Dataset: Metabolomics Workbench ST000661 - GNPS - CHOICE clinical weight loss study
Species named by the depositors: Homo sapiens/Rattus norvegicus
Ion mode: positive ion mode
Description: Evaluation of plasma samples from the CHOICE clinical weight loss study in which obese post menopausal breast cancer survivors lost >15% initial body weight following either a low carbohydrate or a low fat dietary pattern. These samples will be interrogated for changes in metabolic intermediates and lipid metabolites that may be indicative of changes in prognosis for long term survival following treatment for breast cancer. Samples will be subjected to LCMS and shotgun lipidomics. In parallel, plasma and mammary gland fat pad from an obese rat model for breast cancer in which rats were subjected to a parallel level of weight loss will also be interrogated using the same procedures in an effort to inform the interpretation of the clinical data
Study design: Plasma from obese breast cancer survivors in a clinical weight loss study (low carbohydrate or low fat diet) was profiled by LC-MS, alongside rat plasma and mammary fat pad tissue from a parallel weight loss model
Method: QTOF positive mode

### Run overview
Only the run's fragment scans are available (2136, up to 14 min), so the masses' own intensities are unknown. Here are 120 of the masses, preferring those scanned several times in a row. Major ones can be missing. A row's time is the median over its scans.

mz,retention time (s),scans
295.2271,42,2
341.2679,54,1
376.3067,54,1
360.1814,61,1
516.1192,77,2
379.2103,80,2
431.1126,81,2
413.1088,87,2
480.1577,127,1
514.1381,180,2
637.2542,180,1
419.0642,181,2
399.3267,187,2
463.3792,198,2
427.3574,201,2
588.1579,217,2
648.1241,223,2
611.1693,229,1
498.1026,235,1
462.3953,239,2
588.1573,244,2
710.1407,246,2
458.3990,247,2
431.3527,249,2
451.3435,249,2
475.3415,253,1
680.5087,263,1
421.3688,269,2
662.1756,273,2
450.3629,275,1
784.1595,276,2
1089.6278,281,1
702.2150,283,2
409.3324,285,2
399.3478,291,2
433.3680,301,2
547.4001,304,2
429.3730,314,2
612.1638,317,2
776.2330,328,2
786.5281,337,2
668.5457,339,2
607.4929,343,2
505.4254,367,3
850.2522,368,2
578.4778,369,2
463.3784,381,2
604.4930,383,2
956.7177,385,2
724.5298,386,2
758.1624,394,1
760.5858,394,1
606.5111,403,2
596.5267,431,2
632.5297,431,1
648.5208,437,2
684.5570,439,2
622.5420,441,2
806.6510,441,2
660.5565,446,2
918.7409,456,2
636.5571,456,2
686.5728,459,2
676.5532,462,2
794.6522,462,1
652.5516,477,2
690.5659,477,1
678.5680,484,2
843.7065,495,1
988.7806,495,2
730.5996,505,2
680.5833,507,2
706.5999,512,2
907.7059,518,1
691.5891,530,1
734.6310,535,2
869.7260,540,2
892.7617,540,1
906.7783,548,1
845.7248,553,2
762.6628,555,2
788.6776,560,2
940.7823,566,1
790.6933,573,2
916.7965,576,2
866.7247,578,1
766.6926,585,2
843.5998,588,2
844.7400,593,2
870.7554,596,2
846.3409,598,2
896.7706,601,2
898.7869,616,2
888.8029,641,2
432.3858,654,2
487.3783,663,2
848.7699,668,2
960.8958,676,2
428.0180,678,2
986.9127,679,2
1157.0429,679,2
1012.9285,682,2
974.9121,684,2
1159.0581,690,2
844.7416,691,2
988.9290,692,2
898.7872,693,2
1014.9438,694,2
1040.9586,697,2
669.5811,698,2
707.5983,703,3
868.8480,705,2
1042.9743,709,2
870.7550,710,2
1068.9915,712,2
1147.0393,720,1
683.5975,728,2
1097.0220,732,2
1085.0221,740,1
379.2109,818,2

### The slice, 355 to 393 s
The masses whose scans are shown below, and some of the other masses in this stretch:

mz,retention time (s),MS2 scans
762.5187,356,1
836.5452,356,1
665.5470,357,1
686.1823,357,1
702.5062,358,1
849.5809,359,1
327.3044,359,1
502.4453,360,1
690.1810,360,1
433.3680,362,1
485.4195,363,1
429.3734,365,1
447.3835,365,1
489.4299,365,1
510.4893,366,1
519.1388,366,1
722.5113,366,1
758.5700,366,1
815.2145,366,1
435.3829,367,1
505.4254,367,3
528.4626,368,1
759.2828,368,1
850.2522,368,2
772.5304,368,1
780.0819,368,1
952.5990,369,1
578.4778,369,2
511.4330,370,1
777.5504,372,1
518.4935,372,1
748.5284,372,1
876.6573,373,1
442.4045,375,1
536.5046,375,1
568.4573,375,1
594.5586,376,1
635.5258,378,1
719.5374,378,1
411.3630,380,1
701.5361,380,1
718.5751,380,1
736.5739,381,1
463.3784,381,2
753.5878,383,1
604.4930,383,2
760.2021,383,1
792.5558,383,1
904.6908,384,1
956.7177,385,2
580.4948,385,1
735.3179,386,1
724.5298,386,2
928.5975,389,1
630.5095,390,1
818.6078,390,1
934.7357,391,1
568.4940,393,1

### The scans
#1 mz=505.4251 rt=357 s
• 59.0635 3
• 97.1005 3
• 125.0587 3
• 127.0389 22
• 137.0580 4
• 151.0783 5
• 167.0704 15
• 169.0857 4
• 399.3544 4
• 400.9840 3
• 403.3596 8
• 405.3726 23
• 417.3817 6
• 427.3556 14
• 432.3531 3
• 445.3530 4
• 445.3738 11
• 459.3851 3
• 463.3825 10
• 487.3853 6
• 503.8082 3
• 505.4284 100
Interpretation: Ion formula probably C32H57O4+. (p = 0.53).
Peak assignments: 505.4284 = C32H57O4+ precursor; 459.3851 = C30H51O3+ loss of C2H6O; 427.3556 = C29H47O2+; 405.3726 = C27H49O2+ loss of C5H8O2; 403.3596 = C27H47O2+ loss of C5H10O2; 169.0857 = C9H13O3+; 167.0704 = C9H11O3+; 127.0389 = C6H7O3+; 97.1005 = C7H13+

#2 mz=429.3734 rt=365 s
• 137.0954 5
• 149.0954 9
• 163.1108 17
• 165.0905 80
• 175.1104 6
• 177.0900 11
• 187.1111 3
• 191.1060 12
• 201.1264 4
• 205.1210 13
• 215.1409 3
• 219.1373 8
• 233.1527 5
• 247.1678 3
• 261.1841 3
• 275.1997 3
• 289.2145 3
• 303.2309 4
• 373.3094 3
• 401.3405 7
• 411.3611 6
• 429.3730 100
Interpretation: Composition C29H49O2+; not identified further. (p = 0.99).
Peak assignments: 429.3730 = C29H49O2+ precursor; 411.3611 = C29H47O+ loss of H2O; 401.3405 = C27H45O2+ loss of C2H4; 303.2309 = C20H31O2+ loss of C9H18; 233.1527 = C15H21O2+ loss of C14H28; 219.1373 = C14H19O2+; 191.1060 = C12H15O2+; 165.0905 = C10H13O2+; 149.0954 = C10H13O+; 137.0954 = C9H13O+

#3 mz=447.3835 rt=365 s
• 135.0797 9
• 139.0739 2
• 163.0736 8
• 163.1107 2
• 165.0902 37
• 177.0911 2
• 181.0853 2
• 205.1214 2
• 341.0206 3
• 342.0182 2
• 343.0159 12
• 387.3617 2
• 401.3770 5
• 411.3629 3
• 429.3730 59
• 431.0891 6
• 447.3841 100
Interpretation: Ion formula probably C29H51O3+. Another ion of the same compound would help confirm this. (p = 0.61).
Peak assignments: 447.3841 = C29H51O3+ precursor; 429.3730 = C29H49O2+ loss of H2O; 411.3629 = C29H47O+ loss of 2 H2O; 401.3770 = C28H49O+ loss of CH2O2; 181.0853 = C10H13O3+; 135.0797 = C9H11O+

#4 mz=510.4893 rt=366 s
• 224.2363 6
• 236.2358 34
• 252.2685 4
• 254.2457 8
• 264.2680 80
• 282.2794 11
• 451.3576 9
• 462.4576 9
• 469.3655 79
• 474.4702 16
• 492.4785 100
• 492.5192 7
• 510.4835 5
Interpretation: Level 3: Cer 32:1;O2 | C32H63NO3 | [M+H]+. Only the total of carbons and double bonds is known.
Peak assignments: 510.4835 = C32H64NO3+ precursor; 492.4785 = C32H62NO2+ loss of H2O; 474.4702 = C32H60NO+ loss of 2 H2O; 282.2794 = C18H36NO+; 264.2680 = C18H34N+; 252.2685 = C17H34N+; 224.2363 = C15H30N+

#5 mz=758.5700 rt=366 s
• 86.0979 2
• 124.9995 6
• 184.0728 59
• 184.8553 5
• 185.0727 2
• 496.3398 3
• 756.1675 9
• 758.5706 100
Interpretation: [M+H]+ of PC 34:2, C42H80NO8P (rule-based lipid annotation).
Peak assignments: 758.5706 = C42H81NO8P+ precursor; 496.3398 = C24H51NO7P+; 184.0728 = C5H15NO4P+; 124.9995 = C2H6O4P+

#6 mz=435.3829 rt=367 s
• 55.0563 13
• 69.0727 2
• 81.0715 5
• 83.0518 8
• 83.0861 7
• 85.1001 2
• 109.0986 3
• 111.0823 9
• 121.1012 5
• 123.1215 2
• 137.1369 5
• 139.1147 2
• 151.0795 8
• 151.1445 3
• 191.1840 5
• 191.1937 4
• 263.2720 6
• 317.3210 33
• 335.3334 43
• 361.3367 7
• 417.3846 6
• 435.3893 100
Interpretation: Small ions: 121.1012 C9H13+, 83.0861 C6H11+.

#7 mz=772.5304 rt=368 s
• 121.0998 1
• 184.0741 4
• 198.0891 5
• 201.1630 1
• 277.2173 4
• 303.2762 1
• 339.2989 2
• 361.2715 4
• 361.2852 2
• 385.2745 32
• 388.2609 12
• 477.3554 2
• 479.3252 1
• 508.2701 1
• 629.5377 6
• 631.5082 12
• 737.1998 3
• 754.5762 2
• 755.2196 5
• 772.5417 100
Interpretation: Composition C45H75NO7P+; not identified further. (p = 1.00).
Peak assignments: 388.2609 = C20H39NO4P+; 361.2852 = C20H42O3P+; 277.2173 = C18H29O2+; 201.1630 = C15H21+; 198.0891 = C6H17NO4P+; 184.0741 = C5H15NO4P+

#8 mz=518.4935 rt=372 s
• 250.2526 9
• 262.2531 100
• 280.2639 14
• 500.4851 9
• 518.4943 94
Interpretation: Composition C34H64NO2+; not identified further. (p = 1.00).
Peak assignments: 518.4943 = C34H64NO2+ precursor; 500.4851 = C34H62NO+ loss of H2O; 280.2639 = C18H34NO+; 262.2531 = C18H32N+; 250.2526 = C17H32N+

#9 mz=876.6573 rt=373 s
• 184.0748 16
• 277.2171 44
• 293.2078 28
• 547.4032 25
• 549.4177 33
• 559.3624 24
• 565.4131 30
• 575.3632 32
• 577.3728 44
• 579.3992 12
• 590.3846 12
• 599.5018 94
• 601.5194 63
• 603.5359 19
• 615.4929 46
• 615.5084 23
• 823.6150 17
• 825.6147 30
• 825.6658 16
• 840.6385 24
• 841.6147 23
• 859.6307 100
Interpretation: Mass differences fit NH3 to 859.6307, 2 H2O to 840.6385.

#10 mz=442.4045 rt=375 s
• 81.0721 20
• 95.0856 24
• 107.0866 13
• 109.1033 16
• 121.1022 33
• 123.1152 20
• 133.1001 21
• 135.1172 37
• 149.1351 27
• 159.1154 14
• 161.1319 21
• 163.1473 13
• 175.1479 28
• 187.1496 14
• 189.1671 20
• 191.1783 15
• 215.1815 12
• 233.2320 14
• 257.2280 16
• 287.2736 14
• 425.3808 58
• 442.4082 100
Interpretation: Composition C30H52NO+; not identified further. (p = 0.98).
Peak assignments: 442.4082 = C30H52NO+ precursor; 425.3808 = C30H49O+ loss of NH3; 287.2736 = C21H35+ loss of C9H17NO; 257.2280 = C19H29+ loss of C11H23NO; 187.1496 = C14H19+; 175.1479 = C13H19+; 161.1319 = C12H17+; 135.1172 = C10H15+; 121.1022 = C9H13+; 107.0866 = C8H11+; 95.0856 = C7H11+

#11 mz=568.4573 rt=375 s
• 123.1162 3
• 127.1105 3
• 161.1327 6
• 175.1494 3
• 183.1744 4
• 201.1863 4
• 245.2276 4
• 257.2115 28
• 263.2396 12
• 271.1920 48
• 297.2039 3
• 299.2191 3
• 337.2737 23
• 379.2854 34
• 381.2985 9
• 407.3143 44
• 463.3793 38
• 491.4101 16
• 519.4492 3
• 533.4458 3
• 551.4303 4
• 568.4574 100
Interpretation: Lipid: TG 30:2 (C33H58O6, [M+NH4]+). Sum composition; the individual chains are not resolved.
Peak assignments: 568.4574 = C33H62NO6+ precursor; 551.4303 = C33H59O6+ loss of NH3; 491.4101 = C31H55O4+ loss of C2H7NO2; 463.3793 = C29H51O4+ loss of C4H11NO2; 407.3143 = C25H43O4+ loss of C8H19NO2; 381.2985 = C23H41O4+ loss of C10H21NO2; 379.2854 = C23H39O4+ loss of C10H23NO2; 337.2737 = C21H37O3+; 271.1920 = C15H27O4+; 257.2115 = C15H29O3+; 245.2276 = C18H29+; 201.1863 = C12H25O2+; 183.1744 = C12H23O+; 175.1494 = C13H19+; 161.1327 = C12H17+; 123.1162 = C9H15+

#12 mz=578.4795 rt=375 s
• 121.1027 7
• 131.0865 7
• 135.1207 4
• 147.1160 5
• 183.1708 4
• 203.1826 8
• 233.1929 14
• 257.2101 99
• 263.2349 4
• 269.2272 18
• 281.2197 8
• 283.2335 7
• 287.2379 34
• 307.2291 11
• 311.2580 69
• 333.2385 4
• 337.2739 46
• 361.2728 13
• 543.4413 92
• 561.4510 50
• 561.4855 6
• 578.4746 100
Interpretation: diacylglycerol; DG 32:4; C35H60O5; [M+NH4]+. Sum composition; the individual chains are not resolved.
Peak assignments: 578.4746 = C35H64NO5+ precursor; 561.4510 = C35H61O5+ loss of NH3; 543.4413 = C35H59O4+ loss of H2O + NH3; 361.2728 = C23H37O3+; 337.2739 = C21H37O3+; 311.2580 = C19H35O3+; 307.2291 = C19H31O3+; 287.2379 = C20H31O+; 269.2272 = C20H29+; 257.2101 = C15H29O3+; 131.0865 = C10H11+

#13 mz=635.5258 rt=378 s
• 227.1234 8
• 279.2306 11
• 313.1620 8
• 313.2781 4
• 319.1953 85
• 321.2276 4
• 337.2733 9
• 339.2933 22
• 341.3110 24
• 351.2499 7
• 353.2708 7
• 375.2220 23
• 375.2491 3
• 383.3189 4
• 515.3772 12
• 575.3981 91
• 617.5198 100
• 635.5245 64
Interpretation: Composition C39H71O6+; not identified further.

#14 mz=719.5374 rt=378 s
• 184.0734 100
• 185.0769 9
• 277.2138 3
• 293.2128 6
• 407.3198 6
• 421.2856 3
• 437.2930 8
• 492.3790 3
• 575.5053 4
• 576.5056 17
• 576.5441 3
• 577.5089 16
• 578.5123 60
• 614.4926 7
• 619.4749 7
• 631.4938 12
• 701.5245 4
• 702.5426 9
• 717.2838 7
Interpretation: Candidate ion formulas, none certain: C45H71N2O5+, score 0.50.

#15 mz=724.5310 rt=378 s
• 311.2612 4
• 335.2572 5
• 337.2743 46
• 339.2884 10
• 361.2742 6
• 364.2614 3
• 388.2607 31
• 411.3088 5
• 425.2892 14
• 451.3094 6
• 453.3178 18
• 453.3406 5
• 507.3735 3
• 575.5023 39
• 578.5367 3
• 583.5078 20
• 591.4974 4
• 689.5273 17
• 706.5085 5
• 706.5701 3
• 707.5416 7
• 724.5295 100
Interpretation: A weak lead: PE O-36:5, C41H74NO7P, [M+H]+. A better scan would help confirm this. (p = 0.55).
Peak assignments: 724.5295 = C41H75NO7P+ precursor; 583.5078 = C39H67O3+ loss of C2H8NO4P; 575.5023 = C37H67O4+ loss of C4H8NO3P; 388.2607 = C20H39NO4P+; 364.2614 = C18H39NO4P+; 361.2742 = C23H37O3+; 339.2884 = C21H39O3+; 337.2743 = C21H37O3+; 335.2572 = C21H35O3+

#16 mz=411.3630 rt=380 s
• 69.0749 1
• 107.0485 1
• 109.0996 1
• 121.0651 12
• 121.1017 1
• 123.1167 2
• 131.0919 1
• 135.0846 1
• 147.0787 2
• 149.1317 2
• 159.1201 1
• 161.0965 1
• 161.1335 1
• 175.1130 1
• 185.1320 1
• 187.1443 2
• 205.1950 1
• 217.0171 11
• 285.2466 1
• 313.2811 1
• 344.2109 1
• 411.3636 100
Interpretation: Ion formula probably C29H47O+. (p = 0.55).
Peak assignments: 411.3636 = C29H47O+ precursor; 205.1950 = C15H25+; 185.1320 = C14H17+; 175.1130 = C12H15O+; 161.1335 = C12H17+; 161.0965 = C11H13O+; 149.1317 = C11H17+; 123.1167 = C9H15+; 121.1017 = C9H13+; 121.0651 = C8H9O+; 107.0485 = C7H7O+
Possible structures for C29H46O [M+H]+ (probability): 4-[4-[4-(4-pentylcyclohexyl)cyclohexyl]cyclohexyl]phenol, CCCCCC1CCC(C2CCC(C3CCC(c4ccc(O)cc4)CC3)CC2)CC1 0.10; CCCCCCC1CCC(C2CCC3CC(c4ccc(OC)cc4)CCC3C2)CC1 0.07; stigmast-1,4-dien-3-one, CCC(CCC(C)C1CCC2C3CCC4=CC(=O)C=CC4(C)C3CCC12C)C(C)C 0.06; CCCCC1CCC(CCC2CCC3CC(c4ccc(OC)cc4)CCC3C2)CC1 0.03; none of these 0.74

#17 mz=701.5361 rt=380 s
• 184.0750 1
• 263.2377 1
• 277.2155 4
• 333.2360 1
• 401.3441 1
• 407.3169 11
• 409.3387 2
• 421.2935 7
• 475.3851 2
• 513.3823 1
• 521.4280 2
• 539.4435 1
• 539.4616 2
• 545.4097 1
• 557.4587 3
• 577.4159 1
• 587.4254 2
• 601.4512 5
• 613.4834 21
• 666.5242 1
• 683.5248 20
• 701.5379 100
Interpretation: Ion formula probably C43H73O7+. (p = 0.55).
Peak assignments: 701.5379 = C43H73O7+ precursor; 683.5248 = C43H71O6+ loss of H2O; 613.4834 = C39H65O5+ loss of C4H8O2; 601.4512 = C37H61O6+ loss of C6H12O; 557.4587 = C36H61O4+ loss of C7H12O3; 539.4616 = C40H59+; 539.4435 = C36H59O3+ loss of C7H14O4; 513.3823 = C29H53O7+ loss of C14H20; 421.2935 = C25H41O5+; 407.3169 = C25H43O4+; 401.3441 = C27H45O2+; 277.2155 = C18H29O2+; 263.2377 = C18H31O+

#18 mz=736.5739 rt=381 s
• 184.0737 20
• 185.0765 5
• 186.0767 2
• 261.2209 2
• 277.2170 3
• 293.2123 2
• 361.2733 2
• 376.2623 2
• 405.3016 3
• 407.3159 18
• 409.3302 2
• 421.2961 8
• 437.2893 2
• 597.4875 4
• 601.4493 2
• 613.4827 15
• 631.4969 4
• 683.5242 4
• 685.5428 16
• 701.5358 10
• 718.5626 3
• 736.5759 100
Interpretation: Mass differences fit H2O to 718.5626, H2O + NH3 to 701.5358.

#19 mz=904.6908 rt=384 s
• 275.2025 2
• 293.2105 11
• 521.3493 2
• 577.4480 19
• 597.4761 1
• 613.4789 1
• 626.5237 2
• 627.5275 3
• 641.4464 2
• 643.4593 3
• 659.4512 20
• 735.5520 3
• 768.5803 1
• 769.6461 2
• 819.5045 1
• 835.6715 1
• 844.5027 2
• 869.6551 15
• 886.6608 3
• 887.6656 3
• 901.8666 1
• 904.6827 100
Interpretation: Mass differences fit NH3 to 887.6656, H2O + NH3 to 869.6551.

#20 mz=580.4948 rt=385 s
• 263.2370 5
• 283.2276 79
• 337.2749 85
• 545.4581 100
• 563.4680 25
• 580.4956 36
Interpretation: Lipid: DG 14:1_18:2 (C35H62O5, [M+NH4]+). Chain lengths come from the fragments; sn-positions and double-bond positions are open.
Peak assignments: 580.4956 = C35H66NO5+ precursor; 563.4680 = C35H63O5+ loss of NH3; 545.4581 = C35H61O4+ loss of H2O + NH3; 337.2749 = C21H37O3+; 283.2276 = C17H31O3+; 263.2370 = C18H31O+

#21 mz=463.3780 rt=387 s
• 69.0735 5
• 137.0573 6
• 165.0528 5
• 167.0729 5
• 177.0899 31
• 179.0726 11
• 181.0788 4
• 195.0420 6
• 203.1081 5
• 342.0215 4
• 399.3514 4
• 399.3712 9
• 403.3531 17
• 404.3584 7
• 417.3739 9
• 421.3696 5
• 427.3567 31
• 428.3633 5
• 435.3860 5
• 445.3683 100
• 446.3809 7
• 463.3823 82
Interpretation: Ion formula probably C29H51O4+. Another ion of the same compound would help confirm this. (p = 0.86).
Peak assignments: 463.3823 = C29H51O4+ precursor; 445.3683 = C29H49O3+ loss of H2O; 435.3860 = C28H51O3+ loss of CO; 427.3567 = C29H47O2+ loss of 2 H2O; 421.3696 = C27H49O3+ loss of C2H2O; 417.3739 = C28H49O2+ loss of CH2O2; 203.1081 = C13H15O2+

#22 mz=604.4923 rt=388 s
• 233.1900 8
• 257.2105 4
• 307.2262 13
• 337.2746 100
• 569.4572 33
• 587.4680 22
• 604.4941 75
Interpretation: The fragments point to diacylglycerol: DG 16:3_18:2, C37H62O5, [M+NH4]+.
Peak assignments: 604.4941 = C37H66NO5+ precursor; 587.4680 = C37H63O5+ loss of NH3; 569.4572 = C37H61O4+ loss of H2O + NH3; 337.2746 = C21H37O3+; 307.2262 = C19H31O3+; 233.1900 = C16H25O+

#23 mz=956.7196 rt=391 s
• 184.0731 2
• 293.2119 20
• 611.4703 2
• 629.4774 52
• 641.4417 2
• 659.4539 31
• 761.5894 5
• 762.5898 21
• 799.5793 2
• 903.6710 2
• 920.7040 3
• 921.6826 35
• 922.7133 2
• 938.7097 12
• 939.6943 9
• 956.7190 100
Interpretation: Mass differences fit NH3 to 939.6943, H2O to 938.7097, H2O + NH3 to 921.6826.

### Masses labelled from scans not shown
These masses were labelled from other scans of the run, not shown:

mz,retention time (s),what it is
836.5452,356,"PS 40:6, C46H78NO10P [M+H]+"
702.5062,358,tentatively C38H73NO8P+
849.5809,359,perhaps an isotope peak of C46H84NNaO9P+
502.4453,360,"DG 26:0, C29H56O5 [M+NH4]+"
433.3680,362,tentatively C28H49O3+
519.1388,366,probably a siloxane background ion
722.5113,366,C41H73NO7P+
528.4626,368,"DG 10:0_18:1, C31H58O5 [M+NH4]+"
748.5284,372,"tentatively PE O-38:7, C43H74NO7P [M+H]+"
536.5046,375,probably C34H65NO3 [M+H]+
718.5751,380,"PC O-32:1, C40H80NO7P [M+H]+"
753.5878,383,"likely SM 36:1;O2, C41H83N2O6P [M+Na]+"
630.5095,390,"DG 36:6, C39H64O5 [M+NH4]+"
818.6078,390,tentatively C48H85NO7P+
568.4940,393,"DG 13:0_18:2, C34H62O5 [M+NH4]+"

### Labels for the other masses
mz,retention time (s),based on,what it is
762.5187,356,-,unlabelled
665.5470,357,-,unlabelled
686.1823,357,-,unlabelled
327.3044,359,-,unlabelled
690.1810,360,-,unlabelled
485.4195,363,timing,probably [M+H]+ of the molecule that gives 502.4453 (DG 26:0)
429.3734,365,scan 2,C29H49O2+
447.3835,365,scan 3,tentatively C29H51O3+
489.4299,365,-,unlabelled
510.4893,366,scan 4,"Cer 32:1;O2, C32H63NO3 [M+H]+"
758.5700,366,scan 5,"PC 34:2, C42H80NO8P [M+H]+"
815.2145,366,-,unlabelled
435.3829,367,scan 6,unlabelled
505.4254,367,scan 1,tentatively C32H57O4+
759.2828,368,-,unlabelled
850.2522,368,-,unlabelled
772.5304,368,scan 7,C45H75NO7P+
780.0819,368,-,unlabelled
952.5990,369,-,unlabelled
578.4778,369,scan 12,"DG 32:4, C35H60O5 [M+NH4]+"
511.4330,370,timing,probably [M+H]+ of the molecule that gives 528.4626 (DG 10:0_18:1)
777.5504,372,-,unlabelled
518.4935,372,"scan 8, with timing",probably [M+H-H2O]+ of the molecule that gives 536.5046 (C34H65NO3)
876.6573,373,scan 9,unlabelled
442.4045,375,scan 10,C30H52NO+
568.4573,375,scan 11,"TG 30:2, C33H58O6 [M+NH4]+"
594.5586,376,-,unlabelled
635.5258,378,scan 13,probably C39H71O6+
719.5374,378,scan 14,unlabelled
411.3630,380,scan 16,tentatively C29H47O+
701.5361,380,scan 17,tentatively C43H73O7+
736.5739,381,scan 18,unlabelled
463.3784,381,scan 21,tentatively C29H51O4+
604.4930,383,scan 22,"DG 16:3_18:2, C37H62O5 [M+NH4]+"
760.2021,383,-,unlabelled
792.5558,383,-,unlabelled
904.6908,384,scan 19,unlabelled
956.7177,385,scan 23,unlabelled
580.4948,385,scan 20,"DG 14:1_18:2, C35H62O5 [M+NH4]+"
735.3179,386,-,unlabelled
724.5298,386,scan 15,"tentatively PE O-36:5, C41H74NO7P [M+H]+"
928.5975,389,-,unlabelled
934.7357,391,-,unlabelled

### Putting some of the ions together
- At 360 s, 2 masses probably come from one molecule, DG 26:0 (C29H56O5): 502.4453 [M+NH4]+ and 485.4195 [M+H]+.
- At 368 s, 2 masses probably come from one molecule, DG 10:0_18:1 (C31H58O5): 528.4626 [M+NH4]+ and 511.4330 [M+H]+.
- At 375 s, 2 masses probably come from one molecule, C34H65NO3: 536.5046 [M+H]+ and 518.4935 [M+H-H2O]+.